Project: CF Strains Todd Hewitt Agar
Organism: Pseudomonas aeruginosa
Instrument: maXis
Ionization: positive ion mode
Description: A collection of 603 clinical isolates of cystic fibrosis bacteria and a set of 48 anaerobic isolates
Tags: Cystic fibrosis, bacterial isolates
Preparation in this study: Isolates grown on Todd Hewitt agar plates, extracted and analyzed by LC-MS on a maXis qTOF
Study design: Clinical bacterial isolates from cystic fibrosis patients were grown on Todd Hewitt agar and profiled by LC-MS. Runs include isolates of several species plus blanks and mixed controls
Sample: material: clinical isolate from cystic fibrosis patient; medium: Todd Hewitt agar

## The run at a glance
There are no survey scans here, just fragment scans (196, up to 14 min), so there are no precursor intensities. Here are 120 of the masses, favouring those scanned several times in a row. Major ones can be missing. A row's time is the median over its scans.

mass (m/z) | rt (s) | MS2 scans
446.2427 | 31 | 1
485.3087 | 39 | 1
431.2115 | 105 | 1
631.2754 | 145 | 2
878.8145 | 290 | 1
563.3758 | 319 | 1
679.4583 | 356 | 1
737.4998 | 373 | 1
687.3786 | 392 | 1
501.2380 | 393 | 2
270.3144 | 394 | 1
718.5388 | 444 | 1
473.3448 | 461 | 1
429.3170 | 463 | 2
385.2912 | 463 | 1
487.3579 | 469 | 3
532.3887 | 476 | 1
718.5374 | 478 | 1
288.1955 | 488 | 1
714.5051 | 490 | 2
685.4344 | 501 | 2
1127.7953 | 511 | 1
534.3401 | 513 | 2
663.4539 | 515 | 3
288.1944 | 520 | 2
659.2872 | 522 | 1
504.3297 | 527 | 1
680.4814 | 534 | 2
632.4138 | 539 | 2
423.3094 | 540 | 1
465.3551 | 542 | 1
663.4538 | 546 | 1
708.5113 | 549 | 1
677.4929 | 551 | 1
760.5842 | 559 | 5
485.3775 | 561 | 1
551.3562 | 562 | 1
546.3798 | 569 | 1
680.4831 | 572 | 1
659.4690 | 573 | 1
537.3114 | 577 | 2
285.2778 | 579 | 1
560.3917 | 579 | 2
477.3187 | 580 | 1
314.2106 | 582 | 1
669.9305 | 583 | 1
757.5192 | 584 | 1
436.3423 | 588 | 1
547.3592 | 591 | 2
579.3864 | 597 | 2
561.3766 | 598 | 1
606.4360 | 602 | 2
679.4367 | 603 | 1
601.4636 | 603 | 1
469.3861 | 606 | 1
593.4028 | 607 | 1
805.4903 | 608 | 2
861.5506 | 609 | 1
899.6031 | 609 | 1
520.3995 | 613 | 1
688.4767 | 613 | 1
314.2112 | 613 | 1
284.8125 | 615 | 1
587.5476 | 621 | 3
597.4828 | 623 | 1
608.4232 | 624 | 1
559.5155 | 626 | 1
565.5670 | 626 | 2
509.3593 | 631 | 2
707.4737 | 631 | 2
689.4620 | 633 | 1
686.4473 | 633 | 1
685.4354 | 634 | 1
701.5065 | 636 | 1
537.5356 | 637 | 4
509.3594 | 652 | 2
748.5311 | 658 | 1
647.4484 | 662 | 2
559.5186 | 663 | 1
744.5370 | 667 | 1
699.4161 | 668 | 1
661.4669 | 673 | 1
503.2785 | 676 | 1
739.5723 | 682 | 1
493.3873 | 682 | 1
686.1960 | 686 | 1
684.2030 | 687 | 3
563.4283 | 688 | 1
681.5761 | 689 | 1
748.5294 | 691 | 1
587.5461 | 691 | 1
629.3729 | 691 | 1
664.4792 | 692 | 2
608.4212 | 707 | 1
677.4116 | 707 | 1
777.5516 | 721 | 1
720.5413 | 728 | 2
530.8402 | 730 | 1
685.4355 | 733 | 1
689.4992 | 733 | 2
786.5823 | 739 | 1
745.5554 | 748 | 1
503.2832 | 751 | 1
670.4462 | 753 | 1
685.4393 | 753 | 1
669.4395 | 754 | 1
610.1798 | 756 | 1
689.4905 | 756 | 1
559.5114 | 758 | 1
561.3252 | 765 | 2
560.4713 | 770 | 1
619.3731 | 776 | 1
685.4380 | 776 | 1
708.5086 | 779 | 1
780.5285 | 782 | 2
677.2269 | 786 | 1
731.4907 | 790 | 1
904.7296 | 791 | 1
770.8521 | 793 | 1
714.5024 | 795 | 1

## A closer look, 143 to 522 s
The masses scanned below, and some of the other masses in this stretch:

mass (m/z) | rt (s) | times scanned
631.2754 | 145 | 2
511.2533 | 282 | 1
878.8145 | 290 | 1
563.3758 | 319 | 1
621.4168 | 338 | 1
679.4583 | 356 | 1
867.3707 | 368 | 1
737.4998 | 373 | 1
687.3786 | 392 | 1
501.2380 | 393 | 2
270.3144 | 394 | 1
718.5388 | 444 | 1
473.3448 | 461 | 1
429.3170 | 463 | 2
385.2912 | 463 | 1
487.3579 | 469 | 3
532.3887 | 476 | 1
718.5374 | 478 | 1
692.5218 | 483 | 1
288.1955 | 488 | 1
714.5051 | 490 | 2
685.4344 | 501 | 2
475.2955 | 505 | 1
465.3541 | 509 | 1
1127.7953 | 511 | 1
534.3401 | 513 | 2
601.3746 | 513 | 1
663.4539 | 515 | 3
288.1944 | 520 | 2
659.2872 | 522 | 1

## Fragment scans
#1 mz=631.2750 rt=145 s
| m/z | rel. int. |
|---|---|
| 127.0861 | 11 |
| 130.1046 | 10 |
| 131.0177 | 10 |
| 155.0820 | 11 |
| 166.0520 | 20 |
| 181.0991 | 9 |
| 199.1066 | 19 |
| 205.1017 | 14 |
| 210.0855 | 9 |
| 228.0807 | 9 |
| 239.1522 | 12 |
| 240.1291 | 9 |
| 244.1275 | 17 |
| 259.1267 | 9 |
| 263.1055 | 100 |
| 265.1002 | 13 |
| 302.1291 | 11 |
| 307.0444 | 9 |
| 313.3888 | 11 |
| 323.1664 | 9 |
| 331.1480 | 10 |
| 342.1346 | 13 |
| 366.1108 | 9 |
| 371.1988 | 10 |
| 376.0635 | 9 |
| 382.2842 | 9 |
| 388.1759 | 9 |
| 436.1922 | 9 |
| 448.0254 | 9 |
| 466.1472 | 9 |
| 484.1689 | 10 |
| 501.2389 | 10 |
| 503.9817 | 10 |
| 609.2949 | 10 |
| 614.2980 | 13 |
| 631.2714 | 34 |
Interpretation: Likely formula C26H42N6O10S ([M+H]+, ion C26H43N6O10S+). This scan alone may not settle the call. Confidence 0.86.
Assigned peaks: m/z 127.0861 C6H11N2O+ | m/z 155.0820 C7H11N2O2+ | m/z 166.0520 C5H12NO3S+ | m/z 199.1066 C9H15N2O3+ | m/z 205.1017 C16H13+ | m/z 240.1291 C6H18N5O5+ | m/z 244.1275 C10H18N3O4+ | m/z 631.2714 C26H43N6O10S+ (precursor)
Ranked candidates for C26H42N6O10S [M+H]+: CS(=O)CCC(NC(=O)C1CCCN1C(=O)C(CCC(=O)O)NC(=O)C(CCCCN)NC(=O)C1CCC(=O)N1)C(=O)O (in silico): 19% | not listed: 81%

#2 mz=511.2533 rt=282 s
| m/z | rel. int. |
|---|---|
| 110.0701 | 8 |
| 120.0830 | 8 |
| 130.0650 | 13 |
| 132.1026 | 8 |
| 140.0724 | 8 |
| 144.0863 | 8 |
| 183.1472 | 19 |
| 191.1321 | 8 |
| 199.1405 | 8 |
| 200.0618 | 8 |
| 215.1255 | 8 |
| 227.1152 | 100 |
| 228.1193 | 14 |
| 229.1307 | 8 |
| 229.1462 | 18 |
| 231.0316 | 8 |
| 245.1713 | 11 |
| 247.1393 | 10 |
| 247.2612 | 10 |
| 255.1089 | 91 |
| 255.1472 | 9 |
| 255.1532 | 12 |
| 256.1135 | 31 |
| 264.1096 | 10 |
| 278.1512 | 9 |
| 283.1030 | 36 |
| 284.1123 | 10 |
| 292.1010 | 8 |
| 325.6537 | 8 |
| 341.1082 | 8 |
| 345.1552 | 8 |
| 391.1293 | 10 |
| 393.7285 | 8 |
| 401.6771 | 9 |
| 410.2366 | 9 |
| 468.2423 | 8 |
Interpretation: Likely formula C27H34N4O6 ([M+H]+, ion C27H35N4O6+). This scan alone may not settle the call. Confidence 0.85.
Assigned peaks: m/z 110.0701 C5H8N3+ | m/z 130.0650 C9H8N+ | m/z 132.1026 C6H14NO2+ | m/z 183.1472 C10H19N2O+ | m/z 247.1393 C9H19N4O4+ | m/z 255.1089 C10H15N4O4+ | m/z 255.1472 C16H19N2O+ | m/z 255.1532 C9H23N2O6+ | m/z 283.1030 C11H15N4O5+ | m/z 284.1123 C13H18NO6+ | m/z 345.1552 C17H21N4O4+

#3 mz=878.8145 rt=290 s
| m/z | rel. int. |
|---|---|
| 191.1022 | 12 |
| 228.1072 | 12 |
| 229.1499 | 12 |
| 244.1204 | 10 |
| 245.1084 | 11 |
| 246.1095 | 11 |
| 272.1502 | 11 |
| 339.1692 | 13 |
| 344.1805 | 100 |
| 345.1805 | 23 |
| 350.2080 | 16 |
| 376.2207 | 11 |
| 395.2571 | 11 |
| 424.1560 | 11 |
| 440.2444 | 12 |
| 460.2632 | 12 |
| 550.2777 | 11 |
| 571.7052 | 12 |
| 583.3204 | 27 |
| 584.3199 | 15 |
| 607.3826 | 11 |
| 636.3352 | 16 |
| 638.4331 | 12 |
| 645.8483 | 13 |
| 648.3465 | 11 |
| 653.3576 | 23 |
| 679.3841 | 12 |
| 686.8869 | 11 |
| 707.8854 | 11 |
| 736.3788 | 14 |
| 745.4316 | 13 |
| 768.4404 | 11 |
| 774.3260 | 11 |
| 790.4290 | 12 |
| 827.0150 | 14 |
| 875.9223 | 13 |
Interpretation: Tentative composition C55H108NO6+. Much of the strong signal is not assigned to this ion.

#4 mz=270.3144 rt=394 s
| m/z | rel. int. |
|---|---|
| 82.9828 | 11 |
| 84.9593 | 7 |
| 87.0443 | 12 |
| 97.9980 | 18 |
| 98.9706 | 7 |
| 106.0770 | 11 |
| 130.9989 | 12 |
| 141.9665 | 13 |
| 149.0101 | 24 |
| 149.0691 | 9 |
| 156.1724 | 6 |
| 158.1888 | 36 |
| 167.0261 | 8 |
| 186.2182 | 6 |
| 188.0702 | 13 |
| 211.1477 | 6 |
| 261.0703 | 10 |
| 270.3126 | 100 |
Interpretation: Tentative composition C18H40N+.

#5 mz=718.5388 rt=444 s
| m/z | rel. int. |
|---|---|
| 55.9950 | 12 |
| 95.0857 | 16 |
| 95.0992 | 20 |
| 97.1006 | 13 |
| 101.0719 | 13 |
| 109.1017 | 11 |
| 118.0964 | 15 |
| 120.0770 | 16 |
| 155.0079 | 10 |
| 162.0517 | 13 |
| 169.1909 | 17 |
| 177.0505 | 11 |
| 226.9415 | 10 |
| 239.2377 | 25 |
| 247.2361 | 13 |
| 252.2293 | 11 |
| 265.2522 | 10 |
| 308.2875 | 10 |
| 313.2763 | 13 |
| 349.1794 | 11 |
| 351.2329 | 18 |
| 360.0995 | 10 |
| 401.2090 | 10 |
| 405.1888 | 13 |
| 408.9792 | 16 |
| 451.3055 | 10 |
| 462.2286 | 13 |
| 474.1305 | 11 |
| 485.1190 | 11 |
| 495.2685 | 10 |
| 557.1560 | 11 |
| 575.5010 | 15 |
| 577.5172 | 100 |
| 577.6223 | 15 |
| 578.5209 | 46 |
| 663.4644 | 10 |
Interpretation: PE 34:1, C39H76NO8P, [M+H]+; phosphatidylethanolamine by its class-specific fragments.
Assigned peaks: m/z 95.0857 C7H11+ | m/z 97.1006 C7H13+ | m/z 109.1017 C8H13+ | m/z 239.2377 C16H31O+ | m/z 252.2293 C16H30NO+ | m/z 265.2522 C18H33O+ | m/z 351.2329 C24H31O2+ | m/z 575.5010 C37H67O4+ | m/z 577.5172 C37H69O4+

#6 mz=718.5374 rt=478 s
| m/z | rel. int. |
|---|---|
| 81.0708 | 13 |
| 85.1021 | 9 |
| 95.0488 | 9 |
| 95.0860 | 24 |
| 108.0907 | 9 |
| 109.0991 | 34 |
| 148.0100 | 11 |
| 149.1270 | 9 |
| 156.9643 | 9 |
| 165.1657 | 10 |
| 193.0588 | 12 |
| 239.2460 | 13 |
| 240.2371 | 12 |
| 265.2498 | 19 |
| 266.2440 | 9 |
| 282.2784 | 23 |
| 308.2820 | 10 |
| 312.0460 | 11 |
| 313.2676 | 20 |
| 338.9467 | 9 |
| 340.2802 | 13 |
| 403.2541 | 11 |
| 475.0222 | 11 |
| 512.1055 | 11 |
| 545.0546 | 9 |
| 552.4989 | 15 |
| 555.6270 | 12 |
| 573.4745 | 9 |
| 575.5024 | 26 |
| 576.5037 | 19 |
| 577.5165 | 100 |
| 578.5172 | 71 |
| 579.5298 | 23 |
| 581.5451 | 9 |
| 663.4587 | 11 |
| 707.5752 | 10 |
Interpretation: PE 34:1, C39H76NO8P, [M+H]+; phosphatidylethanolamine by its class-specific fragments.
Assigned peaks: m/z 81.0708 C6H9+ | m/z 85.1021 C6H13+ | m/z 95.0488 C6H7O+ | m/z 95.0860 C7H11+ | m/z 265.2498 C18H33O+ | m/z 282.2784 C18H36NO+ | m/z 552.4989 C34H66NO4+ | m/z 575.5024 C37H67O4+ | m/z 577.5165 C37H69O4+ | m/z 579.5298 C37H71O4+

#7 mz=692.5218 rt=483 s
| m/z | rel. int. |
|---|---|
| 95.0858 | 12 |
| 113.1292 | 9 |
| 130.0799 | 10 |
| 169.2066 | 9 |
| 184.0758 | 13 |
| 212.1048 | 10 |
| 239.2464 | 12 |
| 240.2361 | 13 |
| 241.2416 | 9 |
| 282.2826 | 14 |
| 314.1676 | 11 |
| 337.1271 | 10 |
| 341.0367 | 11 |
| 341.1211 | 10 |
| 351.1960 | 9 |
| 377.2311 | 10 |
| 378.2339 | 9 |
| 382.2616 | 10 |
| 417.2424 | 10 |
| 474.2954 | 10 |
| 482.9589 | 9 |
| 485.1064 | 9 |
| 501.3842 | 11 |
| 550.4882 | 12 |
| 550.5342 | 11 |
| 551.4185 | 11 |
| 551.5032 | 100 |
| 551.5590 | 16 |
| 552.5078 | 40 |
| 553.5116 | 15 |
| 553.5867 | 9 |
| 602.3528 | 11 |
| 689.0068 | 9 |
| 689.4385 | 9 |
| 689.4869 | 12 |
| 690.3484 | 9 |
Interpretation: The ion is C37H75NO8P+. Confidence 0.96.
Assigned peaks: m/z 95.0858 C7H11+ | m/z 184.0758 C12H10NO+ | m/z 377.2311 C22H33O5+ | m/z 551.5032 C35H67O4+

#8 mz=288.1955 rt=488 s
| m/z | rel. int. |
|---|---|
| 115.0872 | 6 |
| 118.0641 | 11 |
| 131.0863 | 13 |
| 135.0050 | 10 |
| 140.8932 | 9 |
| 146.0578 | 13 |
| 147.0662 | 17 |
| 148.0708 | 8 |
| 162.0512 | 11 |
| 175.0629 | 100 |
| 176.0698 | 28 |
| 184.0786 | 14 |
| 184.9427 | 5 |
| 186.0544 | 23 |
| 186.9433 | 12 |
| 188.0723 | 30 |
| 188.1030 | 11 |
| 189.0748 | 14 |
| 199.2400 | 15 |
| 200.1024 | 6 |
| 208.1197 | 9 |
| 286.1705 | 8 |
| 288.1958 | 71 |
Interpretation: Tentative composition C18H26NO2+. This scan alone may not settle the call. Confidence 0.90.
Assigned peaks: m/z 118.0641 C8H8N+ | m/z 131.0863 C10H11+ | m/z 176.0698 C10H10NO2+ | m/z 288.1958 C18H26NO2+ (precursor)

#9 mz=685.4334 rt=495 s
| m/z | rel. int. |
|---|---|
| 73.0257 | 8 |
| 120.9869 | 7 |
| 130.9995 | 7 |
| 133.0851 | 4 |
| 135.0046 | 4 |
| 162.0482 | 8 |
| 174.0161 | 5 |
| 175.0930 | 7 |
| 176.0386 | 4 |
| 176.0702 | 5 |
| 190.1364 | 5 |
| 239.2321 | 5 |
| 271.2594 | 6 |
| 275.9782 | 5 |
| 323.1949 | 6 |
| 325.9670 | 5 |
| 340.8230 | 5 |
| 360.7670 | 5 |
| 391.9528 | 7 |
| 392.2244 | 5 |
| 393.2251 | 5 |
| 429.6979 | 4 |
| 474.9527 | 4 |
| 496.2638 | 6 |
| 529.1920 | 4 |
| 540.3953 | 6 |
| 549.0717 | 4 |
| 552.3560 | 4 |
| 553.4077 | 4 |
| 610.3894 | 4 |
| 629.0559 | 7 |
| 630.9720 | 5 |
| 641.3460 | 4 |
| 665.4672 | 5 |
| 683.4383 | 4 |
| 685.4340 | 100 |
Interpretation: The ion is C42H63NaO4P+. Another ion of the same compound would help confirm this.

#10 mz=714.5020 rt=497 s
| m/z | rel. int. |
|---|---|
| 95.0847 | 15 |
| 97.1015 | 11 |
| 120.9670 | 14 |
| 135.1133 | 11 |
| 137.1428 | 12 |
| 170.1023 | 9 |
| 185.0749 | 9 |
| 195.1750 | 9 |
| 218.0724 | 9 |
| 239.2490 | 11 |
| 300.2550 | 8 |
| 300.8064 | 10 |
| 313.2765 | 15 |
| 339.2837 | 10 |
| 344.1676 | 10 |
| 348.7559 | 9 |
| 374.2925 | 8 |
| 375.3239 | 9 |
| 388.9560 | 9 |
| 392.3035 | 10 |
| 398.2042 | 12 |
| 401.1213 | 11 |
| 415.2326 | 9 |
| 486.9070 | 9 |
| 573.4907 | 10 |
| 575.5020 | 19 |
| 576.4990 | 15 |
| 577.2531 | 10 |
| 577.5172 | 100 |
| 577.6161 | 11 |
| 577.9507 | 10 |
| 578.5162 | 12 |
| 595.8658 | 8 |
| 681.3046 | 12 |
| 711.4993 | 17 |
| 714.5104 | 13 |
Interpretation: Tentative composition C39H73NO8P+. This scan alone may not settle the call. Confidence 0.69.
Assigned peaks: m/z 95.0847 C7H11+ | m/z 97.1015 C7H13+ | m/z 120.9670 C2H2O4P+ | m/z 195.1750 C13H23O+ | m/z 375.3239 C25H43O2+ | m/z 573.4907 C37H65O4+ | m/z 575.5020 C37H67O4+ | m/z 576.4990 C36H66NO4+ | m/z 577.5172 C37H69O4+ | m/z 714.5104 C39H73NO8P+ (precursor)

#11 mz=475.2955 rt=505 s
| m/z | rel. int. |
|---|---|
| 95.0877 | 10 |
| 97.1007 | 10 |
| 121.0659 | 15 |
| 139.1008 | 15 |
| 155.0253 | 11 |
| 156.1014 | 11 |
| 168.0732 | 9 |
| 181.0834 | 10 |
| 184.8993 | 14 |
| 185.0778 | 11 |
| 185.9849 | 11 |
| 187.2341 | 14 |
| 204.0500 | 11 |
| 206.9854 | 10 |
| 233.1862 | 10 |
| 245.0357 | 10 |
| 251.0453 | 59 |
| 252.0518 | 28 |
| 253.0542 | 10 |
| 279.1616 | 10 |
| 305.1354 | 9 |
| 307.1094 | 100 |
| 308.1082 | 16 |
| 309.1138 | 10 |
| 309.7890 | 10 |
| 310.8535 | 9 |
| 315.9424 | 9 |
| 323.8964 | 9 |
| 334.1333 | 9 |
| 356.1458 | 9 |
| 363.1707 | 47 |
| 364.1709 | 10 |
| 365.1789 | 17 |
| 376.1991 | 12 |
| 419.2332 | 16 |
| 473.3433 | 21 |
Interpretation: Tentative composition C28H44O4P+. This scan alone may not settle the call. Confidence 0.81.
Assigned peaks: m/z 97.1007 C7H13+ | m/z 251.0453 C12H12O4P+ | m/z 307.1094 C16H20O4P+ | m/z 363.1707 C20H28O4P+ | m/z 419.2332 C24H36O4P+ loss of C4H8
Ranked candidates for C28H43O4P [M+H]+: bis(4-tert-butylphenyl) 2-ethylhexyl phosphate, CCCCC(CC)COP(=O)(Oc1ccc(C(C)(C)C)cc1)Oc1ccc(C(C)(C)C)cc1: 15% | CC(C)(C)CC(C)(C)c1ccc(OP(=O)(O)Oc2ccc(C(C)(C)CC(C)(C)C)cc2)cc1: 13% | bis(2,4-ditert-butylphenyl) hydrogen phosphate, CC(C)(C)c1ccc(OP(=O)(O)Oc2ccc(C(C)(C)C)cc2C(C)(C)C)c(C(C)(C)C)c1: 7% | bis(4-octylphenyl) hydrogen phosphate, CCCCCCCCc1ccc(OP(=O)(O)Oc2ccc(CCCCCCCC)cc2)cc1: 4% | not listed: 61%

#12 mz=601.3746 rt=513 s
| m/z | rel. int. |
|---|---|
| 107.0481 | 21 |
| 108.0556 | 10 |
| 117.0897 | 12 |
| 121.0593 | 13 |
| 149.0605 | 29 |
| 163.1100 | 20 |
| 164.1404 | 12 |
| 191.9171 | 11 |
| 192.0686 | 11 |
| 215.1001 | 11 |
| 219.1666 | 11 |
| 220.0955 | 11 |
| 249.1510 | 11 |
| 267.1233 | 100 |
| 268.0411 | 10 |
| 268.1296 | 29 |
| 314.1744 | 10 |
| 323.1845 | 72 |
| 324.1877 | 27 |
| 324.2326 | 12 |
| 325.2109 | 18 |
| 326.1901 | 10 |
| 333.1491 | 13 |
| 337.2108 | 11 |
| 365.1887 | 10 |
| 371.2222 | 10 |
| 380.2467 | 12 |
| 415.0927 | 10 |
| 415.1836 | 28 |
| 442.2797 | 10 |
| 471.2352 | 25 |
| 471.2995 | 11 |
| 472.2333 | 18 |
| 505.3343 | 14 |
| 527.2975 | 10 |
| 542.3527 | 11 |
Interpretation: Likely formula C35H52O8 ([M+H]+, ion C35H53O8+). This scan alone may not settle the call. Confidence 0.74.
Assigned peaks: m/z 107.0481 C7H7O+ | m/z 117.0897 C6H13O2+ | m/z 149.0605 C9H9O2+ | m/z 163.1100 C11H15O+ | m/z 267.1233 C14H19O5+ | m/z 323.1845 C18H27O5+ | m/z 371.2222 C23H31O4+ | m/z 471.2352 C27H35O7+ | m/z 527.2975 C31H43O7+ loss of C4H10O

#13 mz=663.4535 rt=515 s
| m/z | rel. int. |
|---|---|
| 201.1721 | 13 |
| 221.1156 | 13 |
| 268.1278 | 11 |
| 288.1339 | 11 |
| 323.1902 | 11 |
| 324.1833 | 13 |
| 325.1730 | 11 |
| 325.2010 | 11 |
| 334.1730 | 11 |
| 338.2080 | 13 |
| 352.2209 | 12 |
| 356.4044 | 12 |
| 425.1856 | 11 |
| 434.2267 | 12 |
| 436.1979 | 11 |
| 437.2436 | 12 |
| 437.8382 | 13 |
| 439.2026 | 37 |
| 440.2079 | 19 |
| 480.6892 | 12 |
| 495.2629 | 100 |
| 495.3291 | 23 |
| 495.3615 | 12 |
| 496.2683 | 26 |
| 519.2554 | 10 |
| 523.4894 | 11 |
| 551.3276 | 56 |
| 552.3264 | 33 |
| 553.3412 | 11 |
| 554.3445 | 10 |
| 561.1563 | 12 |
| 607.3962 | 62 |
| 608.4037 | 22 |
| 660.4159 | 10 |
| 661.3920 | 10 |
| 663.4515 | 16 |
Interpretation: Likely formula C42H63O4P ([M+H]+, ion C42H64O4P+).

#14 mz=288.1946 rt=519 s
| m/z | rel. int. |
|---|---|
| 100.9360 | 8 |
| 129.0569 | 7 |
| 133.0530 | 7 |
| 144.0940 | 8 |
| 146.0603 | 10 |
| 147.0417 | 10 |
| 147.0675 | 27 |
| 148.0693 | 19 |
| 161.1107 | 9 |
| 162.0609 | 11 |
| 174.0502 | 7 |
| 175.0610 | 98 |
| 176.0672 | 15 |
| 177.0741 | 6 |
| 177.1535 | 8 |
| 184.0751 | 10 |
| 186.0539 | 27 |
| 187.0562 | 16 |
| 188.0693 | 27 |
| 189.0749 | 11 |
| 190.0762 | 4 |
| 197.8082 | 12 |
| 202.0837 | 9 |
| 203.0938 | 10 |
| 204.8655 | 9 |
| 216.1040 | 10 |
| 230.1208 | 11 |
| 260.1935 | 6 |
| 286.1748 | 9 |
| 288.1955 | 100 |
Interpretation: The ion is C18H26NO2+. Confidence 0.94. Class: Quinolines and derivatives.
Assigned peaks: m/z 146.0603 C9H8NO+ | m/z 188.0693 C11H10NO2+ | m/z 288.1955 C18H26NO2+ (precursor)

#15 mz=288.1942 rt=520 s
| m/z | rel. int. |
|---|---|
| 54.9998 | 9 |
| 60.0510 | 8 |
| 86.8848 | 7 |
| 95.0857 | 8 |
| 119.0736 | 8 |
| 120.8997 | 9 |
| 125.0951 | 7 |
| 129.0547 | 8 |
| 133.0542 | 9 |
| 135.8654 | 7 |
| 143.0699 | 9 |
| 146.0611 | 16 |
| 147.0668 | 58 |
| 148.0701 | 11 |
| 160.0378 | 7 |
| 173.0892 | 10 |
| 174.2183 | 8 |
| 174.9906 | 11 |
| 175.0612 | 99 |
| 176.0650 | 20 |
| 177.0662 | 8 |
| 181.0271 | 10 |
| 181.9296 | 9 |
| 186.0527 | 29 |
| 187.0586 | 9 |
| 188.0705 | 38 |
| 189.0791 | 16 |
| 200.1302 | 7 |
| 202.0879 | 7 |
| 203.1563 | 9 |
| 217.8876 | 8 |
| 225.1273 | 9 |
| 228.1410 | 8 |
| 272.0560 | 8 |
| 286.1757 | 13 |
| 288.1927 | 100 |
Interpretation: Tentative composition C18H26NO2+. Confidence 0.81.
Assigned peaks: m/z 95.0857 C7H11+ | m/z 125.0951 C8H13O+ | m/z 160.0378 C9H6NO2+ | m/z 188.0705 C11H10NO2+ | m/z 225.1273 C16H17O+ | m/z 288.1927 C18H26NO2+ (precursor)

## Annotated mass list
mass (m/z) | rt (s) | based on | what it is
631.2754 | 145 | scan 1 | probably C26H42N6O10S [M+H]+
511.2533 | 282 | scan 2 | probably C27H34N4O6 [M+H]+
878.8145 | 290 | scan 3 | tentatively C55H108NO6+ (the spectrum may be mixed)
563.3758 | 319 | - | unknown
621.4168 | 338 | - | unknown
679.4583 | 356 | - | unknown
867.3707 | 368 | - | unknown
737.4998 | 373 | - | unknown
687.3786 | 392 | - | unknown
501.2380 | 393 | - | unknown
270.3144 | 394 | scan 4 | tentatively C18H40N+
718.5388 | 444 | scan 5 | PE 34:1, C39H76NO8P [M+H]+
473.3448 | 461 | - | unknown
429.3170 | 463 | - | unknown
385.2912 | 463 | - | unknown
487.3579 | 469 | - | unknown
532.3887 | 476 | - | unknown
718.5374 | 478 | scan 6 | PE 34:1, C39H76NO8P [M+H]+
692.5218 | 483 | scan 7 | C37H75NO8P+
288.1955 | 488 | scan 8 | tentatively C18H26NO2+
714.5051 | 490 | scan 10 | tentatively C39H73NO8P+
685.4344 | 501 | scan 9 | probably C42H63NaO4P+
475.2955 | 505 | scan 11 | tentatively C28H44O4P+
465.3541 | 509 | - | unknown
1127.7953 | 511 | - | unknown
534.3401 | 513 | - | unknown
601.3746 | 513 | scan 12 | probably C35H52O8 [M+H]+
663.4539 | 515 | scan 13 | probably C42H63O4P [M+H]+
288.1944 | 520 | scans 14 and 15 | C18H26NO2+
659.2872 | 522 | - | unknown